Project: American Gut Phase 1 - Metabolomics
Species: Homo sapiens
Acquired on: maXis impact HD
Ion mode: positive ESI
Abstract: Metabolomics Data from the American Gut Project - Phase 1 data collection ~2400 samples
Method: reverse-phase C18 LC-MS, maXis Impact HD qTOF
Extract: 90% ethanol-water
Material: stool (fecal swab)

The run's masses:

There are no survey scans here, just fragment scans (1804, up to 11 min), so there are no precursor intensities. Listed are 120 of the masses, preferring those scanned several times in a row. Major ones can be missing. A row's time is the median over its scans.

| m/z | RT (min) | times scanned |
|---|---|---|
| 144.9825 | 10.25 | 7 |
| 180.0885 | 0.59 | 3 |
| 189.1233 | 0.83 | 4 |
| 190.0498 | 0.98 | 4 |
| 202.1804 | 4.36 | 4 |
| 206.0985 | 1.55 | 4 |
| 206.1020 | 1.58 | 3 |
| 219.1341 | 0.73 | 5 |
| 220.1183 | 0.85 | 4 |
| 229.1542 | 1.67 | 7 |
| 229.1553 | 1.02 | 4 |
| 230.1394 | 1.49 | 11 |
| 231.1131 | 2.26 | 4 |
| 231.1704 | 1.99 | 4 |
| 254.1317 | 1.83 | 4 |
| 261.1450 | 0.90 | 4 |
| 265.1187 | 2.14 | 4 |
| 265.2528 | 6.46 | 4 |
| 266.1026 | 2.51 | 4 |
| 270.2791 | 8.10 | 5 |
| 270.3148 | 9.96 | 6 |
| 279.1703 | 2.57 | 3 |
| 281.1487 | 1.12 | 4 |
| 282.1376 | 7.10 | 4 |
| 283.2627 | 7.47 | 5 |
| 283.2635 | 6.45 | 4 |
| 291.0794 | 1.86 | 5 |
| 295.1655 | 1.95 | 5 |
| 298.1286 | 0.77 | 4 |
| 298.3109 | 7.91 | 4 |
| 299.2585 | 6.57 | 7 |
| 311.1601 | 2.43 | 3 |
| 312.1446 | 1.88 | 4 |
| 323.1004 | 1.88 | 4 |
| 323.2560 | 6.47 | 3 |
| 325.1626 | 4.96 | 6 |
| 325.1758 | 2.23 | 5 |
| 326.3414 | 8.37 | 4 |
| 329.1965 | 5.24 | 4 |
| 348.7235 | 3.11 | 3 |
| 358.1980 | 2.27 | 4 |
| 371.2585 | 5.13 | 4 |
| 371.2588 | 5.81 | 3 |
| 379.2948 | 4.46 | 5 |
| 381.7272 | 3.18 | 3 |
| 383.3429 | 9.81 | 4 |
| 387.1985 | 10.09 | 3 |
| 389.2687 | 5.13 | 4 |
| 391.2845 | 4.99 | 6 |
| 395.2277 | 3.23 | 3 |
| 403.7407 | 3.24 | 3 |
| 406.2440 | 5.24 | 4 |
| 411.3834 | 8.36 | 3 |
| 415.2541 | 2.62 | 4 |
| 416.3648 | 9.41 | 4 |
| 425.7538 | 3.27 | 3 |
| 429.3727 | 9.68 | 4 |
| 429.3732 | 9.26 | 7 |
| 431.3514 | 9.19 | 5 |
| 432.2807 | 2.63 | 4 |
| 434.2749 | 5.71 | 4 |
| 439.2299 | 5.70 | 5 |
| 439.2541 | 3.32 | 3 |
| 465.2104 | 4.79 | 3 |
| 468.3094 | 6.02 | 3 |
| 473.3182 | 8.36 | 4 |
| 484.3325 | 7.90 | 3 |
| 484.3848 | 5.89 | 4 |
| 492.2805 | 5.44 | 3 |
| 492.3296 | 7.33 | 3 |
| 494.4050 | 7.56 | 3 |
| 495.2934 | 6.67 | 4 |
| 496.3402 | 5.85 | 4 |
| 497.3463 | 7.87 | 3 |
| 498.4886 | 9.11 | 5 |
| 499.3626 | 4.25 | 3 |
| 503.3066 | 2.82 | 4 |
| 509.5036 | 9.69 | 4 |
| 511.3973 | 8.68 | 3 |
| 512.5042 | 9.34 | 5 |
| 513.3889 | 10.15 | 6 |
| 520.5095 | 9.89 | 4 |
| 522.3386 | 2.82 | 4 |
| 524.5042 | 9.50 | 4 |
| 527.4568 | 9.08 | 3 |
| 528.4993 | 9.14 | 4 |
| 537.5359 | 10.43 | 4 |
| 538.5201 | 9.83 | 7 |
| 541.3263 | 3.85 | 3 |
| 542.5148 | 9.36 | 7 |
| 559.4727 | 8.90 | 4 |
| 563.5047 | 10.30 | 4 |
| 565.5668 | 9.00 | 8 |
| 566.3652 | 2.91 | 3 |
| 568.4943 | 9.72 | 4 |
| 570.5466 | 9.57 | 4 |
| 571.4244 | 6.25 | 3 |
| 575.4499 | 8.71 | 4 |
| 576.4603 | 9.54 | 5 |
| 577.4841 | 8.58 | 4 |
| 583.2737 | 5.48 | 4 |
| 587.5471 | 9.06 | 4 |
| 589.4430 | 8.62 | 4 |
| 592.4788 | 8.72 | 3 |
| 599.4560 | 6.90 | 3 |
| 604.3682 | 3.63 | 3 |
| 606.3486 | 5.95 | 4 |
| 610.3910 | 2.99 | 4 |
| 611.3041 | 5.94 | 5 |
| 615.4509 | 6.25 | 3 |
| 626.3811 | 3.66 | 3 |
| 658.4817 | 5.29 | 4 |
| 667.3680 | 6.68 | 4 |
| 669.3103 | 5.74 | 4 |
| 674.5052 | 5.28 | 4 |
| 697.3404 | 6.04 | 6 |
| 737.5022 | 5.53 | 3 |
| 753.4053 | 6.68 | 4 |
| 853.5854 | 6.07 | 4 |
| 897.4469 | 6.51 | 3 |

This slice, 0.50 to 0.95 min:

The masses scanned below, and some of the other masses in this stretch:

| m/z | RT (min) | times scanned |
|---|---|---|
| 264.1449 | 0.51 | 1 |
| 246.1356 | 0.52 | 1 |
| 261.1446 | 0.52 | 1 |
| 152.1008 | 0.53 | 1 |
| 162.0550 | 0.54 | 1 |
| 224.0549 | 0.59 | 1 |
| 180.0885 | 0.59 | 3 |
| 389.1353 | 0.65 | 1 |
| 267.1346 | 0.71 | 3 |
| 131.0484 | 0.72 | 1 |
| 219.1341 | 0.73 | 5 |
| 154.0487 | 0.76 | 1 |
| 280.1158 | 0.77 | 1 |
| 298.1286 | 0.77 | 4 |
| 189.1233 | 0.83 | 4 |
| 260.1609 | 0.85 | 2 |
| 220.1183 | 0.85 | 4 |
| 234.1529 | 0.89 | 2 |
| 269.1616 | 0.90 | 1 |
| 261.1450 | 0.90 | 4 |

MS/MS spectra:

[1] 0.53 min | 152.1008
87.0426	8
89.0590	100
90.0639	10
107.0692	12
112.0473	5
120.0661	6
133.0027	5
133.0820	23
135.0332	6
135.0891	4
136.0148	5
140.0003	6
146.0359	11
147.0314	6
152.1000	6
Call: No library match. No confident formula. Small ions: 107.0692 C4H11O3+.

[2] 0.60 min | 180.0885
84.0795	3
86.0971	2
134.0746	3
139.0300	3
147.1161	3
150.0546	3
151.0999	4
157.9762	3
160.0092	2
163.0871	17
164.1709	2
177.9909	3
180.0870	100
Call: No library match. No confident formula. Small ions: 86.0971 C5H12N+.

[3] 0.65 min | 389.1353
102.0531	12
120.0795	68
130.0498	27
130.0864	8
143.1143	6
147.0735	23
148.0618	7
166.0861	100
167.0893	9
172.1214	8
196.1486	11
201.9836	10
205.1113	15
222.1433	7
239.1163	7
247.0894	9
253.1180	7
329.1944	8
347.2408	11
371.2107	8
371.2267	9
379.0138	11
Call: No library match. No confident formula. Small ions: 130.0864 C6H12NO2+, 130.0498 C5H8NO3+.

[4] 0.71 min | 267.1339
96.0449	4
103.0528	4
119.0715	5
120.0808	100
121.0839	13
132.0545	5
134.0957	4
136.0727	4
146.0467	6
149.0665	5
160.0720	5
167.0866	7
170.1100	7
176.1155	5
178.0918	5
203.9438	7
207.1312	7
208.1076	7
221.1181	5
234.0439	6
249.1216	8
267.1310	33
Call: C13H19N2O4+; most likely C13H18N2O4 as [M+H]+. No structure assigned.
Fragment ions:
267.1310 precursor
249.1216 C13H17N2O3+ (loss of H2O)
134.0957 C9H12N+
120.0808 C8H10N+
96.0449 C5H6NO+

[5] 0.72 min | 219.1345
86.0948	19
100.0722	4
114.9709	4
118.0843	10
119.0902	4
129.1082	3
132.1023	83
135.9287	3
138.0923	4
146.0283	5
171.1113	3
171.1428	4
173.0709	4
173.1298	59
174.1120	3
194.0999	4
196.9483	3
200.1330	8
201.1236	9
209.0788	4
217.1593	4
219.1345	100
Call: Tentatively Serylleucine, CC(C)CC(NC(=O)C(N)CO)C(=O)O or a related isomer (C9H18N2O4, [M+H]+). This scan alone may not settle the call.
Fragment ions:
219.1345 precursor
201.1236 C9H17N2O3+ (loss of H2O)
132.1023 C6H14NO2+ (loss of C3H5NO2)
Possible structures for C9H18N2O4 [M+H]+ (probability):
Serylleucine, CC(C)CC(NC(=O)C(N)CO)C(=O)O (0.19)
CC(C)CC(NC(=O)C(O)CN)C(=O)O (0.03)
not listed (0.78)

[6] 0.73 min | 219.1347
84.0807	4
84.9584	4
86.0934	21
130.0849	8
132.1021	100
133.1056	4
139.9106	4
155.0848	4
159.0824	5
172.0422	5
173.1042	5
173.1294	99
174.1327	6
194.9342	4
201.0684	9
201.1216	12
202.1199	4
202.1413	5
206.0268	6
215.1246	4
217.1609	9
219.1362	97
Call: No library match. No confident formula. Neutral losses: CH2O2 to 173.1294. Small ions: 132.1021 C6H14NO2+.

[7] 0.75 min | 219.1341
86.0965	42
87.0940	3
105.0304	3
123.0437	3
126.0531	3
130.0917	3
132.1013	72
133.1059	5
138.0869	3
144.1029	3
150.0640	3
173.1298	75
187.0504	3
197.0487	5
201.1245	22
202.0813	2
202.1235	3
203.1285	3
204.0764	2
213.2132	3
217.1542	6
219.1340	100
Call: C9H19N2O4+; most likely C9H18N2O4 as [M+H]+. No structure assigned. This scan alone may not settle the call.
Fragment ions:
219.1340 precursor
132.1013 C6H14NO2+ (loss of C3H5NO2)
86.0965 C5H12N+
Possible structures for C9H18N2O4 [M+H]+ (probability):
Serylleucine, CC(C)CC(NC(=O)C(N)CO)C(=O)O (0.18)
CC(C)CC(NC(=O)C(O)CN)C(=O)O (0.10)
not listed (0.72)

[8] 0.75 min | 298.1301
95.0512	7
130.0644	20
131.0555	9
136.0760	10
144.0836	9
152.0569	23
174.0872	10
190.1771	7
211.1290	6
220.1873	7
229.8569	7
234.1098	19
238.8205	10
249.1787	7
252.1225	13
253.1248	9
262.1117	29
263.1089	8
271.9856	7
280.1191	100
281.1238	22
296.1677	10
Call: Tentative composition C14H20NO6+. This scan alone may not settle the call.
Fragment ions:
280.1191 C14H18NO5+ (loss of H2O)
252.1225 C13H18NO4+ (loss of CH2O2)
136.0760 C8H10NO+
130.0644 C9H8N+

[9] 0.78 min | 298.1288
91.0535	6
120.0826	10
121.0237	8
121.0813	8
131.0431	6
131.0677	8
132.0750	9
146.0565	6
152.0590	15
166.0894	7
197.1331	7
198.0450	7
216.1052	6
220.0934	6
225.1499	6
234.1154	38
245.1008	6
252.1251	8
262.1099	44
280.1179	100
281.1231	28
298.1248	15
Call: Tentative composition C14H20NO6+.

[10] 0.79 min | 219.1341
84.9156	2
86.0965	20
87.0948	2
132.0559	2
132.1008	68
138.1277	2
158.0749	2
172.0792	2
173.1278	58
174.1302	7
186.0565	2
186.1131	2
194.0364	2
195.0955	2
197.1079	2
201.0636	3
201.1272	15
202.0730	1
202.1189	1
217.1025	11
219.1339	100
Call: C9H19N2O4+; most likely C9H18N2O4 as [M+H]+. No structure assigned. This scan alone may not settle the call.
Fragment ions:
219.1339 precursor
173.1278 C8H17N2O2+ (loss of CH2O2)
132.1008 C6H14NO2+ (loss of C3H5NO2)
86.0965 C5H12N+
Possible structures for C9H18N2O4 [M+H]+ (probability):
Serylleucine, CC(C)CC(NC(=O)C(N)CO)C(=O)O (0.20)
CC(C)CC(NC(=O)C(O)CN)C(=O)O (0.03)
not listed (0.77)

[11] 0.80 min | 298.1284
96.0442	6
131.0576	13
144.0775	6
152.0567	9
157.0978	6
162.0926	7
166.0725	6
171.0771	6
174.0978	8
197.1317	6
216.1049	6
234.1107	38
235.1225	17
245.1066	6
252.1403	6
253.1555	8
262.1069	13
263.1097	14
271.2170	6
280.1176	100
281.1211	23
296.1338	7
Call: Composition C14H20NO6+; not identified further.
Fragment ions:
280.1176 C14H18NO5+ (loss of H2O)
262.1069 C14H16NO4+ (loss of 2 H2O)
234.1107 C13H16NO3+ (loss of CH2O2 + H2O)
96.0442 C5H6NO+

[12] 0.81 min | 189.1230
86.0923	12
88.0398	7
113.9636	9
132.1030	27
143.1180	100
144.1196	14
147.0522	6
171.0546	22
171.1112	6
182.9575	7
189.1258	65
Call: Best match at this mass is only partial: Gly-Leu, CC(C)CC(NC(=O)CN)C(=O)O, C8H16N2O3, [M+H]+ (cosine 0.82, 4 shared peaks). Ranked ion formulas (unconfirmed): C8H17N2O3+, score 0.82. Top candidate: [M+H]+ of C8H16N2O3. If C8H17N2O3+: peaks explained: 143.1180 C7H15N2O+, 88.0398 C3H6NO2+. Neutral losses: CH2O2 to 143.1180.

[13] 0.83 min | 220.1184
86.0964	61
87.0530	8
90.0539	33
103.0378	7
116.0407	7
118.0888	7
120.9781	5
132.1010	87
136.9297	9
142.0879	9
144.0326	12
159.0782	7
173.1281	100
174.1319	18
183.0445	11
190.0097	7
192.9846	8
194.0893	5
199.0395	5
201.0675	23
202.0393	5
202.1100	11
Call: C9H18NO5+; most likely C9H17NO5 as [M+H]+. No structure assigned. Likely class: Carboxylic acids and derivatives.
Fragment ions:
132.1010 C6H14NO2+ (loss of C3H4O3)
103.0378 C4H7O3+
90.0539 C3H8NO2+
86.0964 C5H12N+

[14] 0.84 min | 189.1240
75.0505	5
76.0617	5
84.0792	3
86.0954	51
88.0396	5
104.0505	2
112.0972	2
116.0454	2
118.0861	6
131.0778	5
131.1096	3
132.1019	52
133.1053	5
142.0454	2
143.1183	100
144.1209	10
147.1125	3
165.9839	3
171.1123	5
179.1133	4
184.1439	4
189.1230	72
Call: C8H17N2O3+; most likely C8H16N2O3 as [M+H]+. No structure assigned.
Fragment ions:
189.1230 precursor
171.1123 C8H15N2O2+ (loss of H2O)
143.1183 C7H15N2O+ (loss of CH2O2)
132.1019 C6H14NO2+ (loss of C2H3NO)
118.0861 C5H12NO2+ (loss of C3H5NO)
88.0396 C3H6NO2+
86.0954 C5H12N+
Possible structures for C8H16N2O3 [M+H]+ (probability):
Gly-Ile, CCC(C)C(NC(=O)CN)C(=O)O (0.17)
not listed (0.83)

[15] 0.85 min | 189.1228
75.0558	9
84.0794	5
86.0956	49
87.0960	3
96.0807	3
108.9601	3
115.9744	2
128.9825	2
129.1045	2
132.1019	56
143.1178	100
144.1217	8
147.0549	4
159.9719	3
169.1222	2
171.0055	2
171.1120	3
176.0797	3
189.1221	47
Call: C8H17N2O3+; most likely C8H16N2O3 as [M+H]+. No structure assigned.
Fragment ions:
189.1221 precursor
143.1178 C7H15N2O+ (loss of CH2O2)
132.1019 C6H14NO2+ (loss of C2H3NO)
86.0956 C5H12N+
75.0558 C2H7N2O+
Possible structures for C8H16N2O3 [M+H]+ (probability):
Gly-Ile, CCC(C)C(NC(=O)CN)C(=O)O (0.17)
not listed (0.83)

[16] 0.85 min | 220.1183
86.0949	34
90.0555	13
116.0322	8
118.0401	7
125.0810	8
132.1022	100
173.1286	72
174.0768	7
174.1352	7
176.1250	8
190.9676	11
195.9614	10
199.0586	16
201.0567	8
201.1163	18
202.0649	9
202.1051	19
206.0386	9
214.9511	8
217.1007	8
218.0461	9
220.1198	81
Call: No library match. No confident formula. Small ions: 132.1022 C6H14NO2+, 90.0555 C3H8NO2+.

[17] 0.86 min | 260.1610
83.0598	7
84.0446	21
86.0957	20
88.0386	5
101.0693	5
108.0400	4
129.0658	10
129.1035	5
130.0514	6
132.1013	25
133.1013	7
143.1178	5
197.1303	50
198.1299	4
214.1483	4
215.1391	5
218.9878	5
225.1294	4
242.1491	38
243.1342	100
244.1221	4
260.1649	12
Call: C11H22N3O4+; most likely C11H21N3O4 as [M+H]+. No structure assigned.
Fragment ions:
243.1342 C11H19N2O4+ (loss of NH3)
242.1491 C11H20N3O3+ (loss of H2O)
215.1391 C10H19N2O3+ (loss of CH3NO)
143.1178 C7H15N2O+
133.1013 C10H13+
132.1013 C6H14NO2+
129.0658 C5H9N2O2+
88.0386 C3H6NO2+
86.0957 C5H12N+
84.0446 C4H6NO+
83.0598 C4H7N2+

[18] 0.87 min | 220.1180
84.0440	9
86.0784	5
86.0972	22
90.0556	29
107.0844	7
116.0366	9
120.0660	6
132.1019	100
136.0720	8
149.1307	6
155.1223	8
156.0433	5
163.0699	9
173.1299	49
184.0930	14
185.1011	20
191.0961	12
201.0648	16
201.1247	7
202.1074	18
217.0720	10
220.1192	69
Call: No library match. No confident formula. Neutral losses: H2O to 202.1074. Small ions: 132.1019 C6H14NO2+, 120.0660 C4H10NO3+, 90.0556 C3H8NO2+, 86.0972 C5H12N+, 84.0440 C4H6NO+.

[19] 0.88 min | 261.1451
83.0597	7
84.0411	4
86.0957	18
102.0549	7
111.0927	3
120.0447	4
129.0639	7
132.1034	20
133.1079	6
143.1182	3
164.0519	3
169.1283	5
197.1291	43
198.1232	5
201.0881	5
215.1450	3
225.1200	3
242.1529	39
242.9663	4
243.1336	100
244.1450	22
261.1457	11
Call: C11H21N2O5+; most likely C11H20N2O5 as [M+H]+. No structure assigned. This scan alone may not settle the call.
Fragment ions:
261.1457 precursor
243.1336 C11H19N2O4+ (loss of H2O)
197.1291 C10H17N2O2+ (loss of CH2O2 + H2O)
102.0549 C4H8NO2+
86.0957 C5H12N+
83.0597 C4H7N2+

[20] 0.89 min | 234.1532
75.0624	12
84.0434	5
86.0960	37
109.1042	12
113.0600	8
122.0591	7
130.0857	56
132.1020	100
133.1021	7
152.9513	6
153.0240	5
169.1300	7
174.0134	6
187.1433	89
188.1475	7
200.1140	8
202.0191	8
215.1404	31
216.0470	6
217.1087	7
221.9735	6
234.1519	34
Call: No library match. No confident formula. Small ions: 132.1020 C6H14NO2+, 86.0960 C5H12N+.

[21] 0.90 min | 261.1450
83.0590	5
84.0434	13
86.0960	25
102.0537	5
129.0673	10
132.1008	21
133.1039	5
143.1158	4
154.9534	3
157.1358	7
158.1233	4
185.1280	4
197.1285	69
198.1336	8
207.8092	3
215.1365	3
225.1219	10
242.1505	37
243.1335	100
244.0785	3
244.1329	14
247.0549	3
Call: Tentatively Glu-Leu, CC(C)CC(NC(=O)C(N)CCC(=O)O)C(=O)O or a related isomer (C11H20N2O5, [M+H]+).
Fragment ions:
243.1335 C11H19N2O4+ (loss of H2O)
225.1219 C11H17N2O3+ (loss of 2 H2O)
197.1285 C10H17N2O2+ (loss of CH2O2 + H2O)
132.1008 C6H14NO2+
86.0960 C5H12N+
84.0434 C4H6NO+
Possible structures for C11H20N2O5 [M+H]+ (probability):
Glu-Leu, CC(C)CC(NC(=O)C(N)CCC(=O)O)C(=O)O (0.18)
glutamylisoleucine, CCC(C)C(NC(=O)C(N)CCC(=O)O)C(=O)O (0.14)
gamma-Glutamylleucine, CC(C)CC(NC(=O)CCC(N)C(=O)O)C(=O)O (0.05)
not listed (0.63)

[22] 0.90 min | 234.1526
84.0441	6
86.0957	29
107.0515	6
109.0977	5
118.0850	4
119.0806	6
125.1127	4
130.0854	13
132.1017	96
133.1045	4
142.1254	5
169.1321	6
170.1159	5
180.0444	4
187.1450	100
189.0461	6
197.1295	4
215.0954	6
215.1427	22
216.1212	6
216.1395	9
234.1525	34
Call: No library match. No confident formula. Small ions: 86.0957 C5H12N+.

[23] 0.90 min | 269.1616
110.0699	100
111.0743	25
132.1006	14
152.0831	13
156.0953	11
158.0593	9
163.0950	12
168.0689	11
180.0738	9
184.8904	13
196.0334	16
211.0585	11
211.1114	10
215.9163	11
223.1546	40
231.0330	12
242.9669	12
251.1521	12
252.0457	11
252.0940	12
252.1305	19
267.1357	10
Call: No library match. No confident formula. Neutral losses: CH2O2 to 223.1546.

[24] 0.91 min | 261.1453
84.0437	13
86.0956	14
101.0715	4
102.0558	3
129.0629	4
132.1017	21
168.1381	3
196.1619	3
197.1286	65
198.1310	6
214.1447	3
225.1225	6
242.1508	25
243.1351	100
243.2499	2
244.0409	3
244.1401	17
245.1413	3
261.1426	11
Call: Composition C11H21N2O5+; not identified further.

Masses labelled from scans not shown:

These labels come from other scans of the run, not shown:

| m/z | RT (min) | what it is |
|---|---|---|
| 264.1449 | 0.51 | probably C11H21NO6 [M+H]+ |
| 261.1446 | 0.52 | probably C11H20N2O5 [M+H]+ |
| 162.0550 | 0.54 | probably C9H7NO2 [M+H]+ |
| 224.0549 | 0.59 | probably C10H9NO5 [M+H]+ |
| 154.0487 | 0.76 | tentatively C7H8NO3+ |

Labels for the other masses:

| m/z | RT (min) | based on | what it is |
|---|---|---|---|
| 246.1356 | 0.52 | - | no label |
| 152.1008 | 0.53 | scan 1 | no label |
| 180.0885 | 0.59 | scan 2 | no label |
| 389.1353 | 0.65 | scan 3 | no label |
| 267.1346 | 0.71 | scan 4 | probably C13H18N2O4 [M+H]+ |
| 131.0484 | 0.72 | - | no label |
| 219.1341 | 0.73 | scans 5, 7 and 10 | tentatively Serylleucine or an isomer, C9H18N2O4 [M+H]+ |
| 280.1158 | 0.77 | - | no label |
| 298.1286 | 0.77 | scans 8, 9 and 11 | tentatively C14H20NO6+ |
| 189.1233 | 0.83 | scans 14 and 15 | probably C8H16N2O3 [M+H]+ |
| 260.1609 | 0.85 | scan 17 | probably C11H21N3O4 [M+H]+ |
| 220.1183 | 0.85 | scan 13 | probably C9H17NO5 [M+H]+ |
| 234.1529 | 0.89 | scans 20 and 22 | no label |
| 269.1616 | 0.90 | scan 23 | no label |
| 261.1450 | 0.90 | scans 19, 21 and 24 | tentatively Glu-Leu or an isomer, C11H20N2O5 [M+H]+ |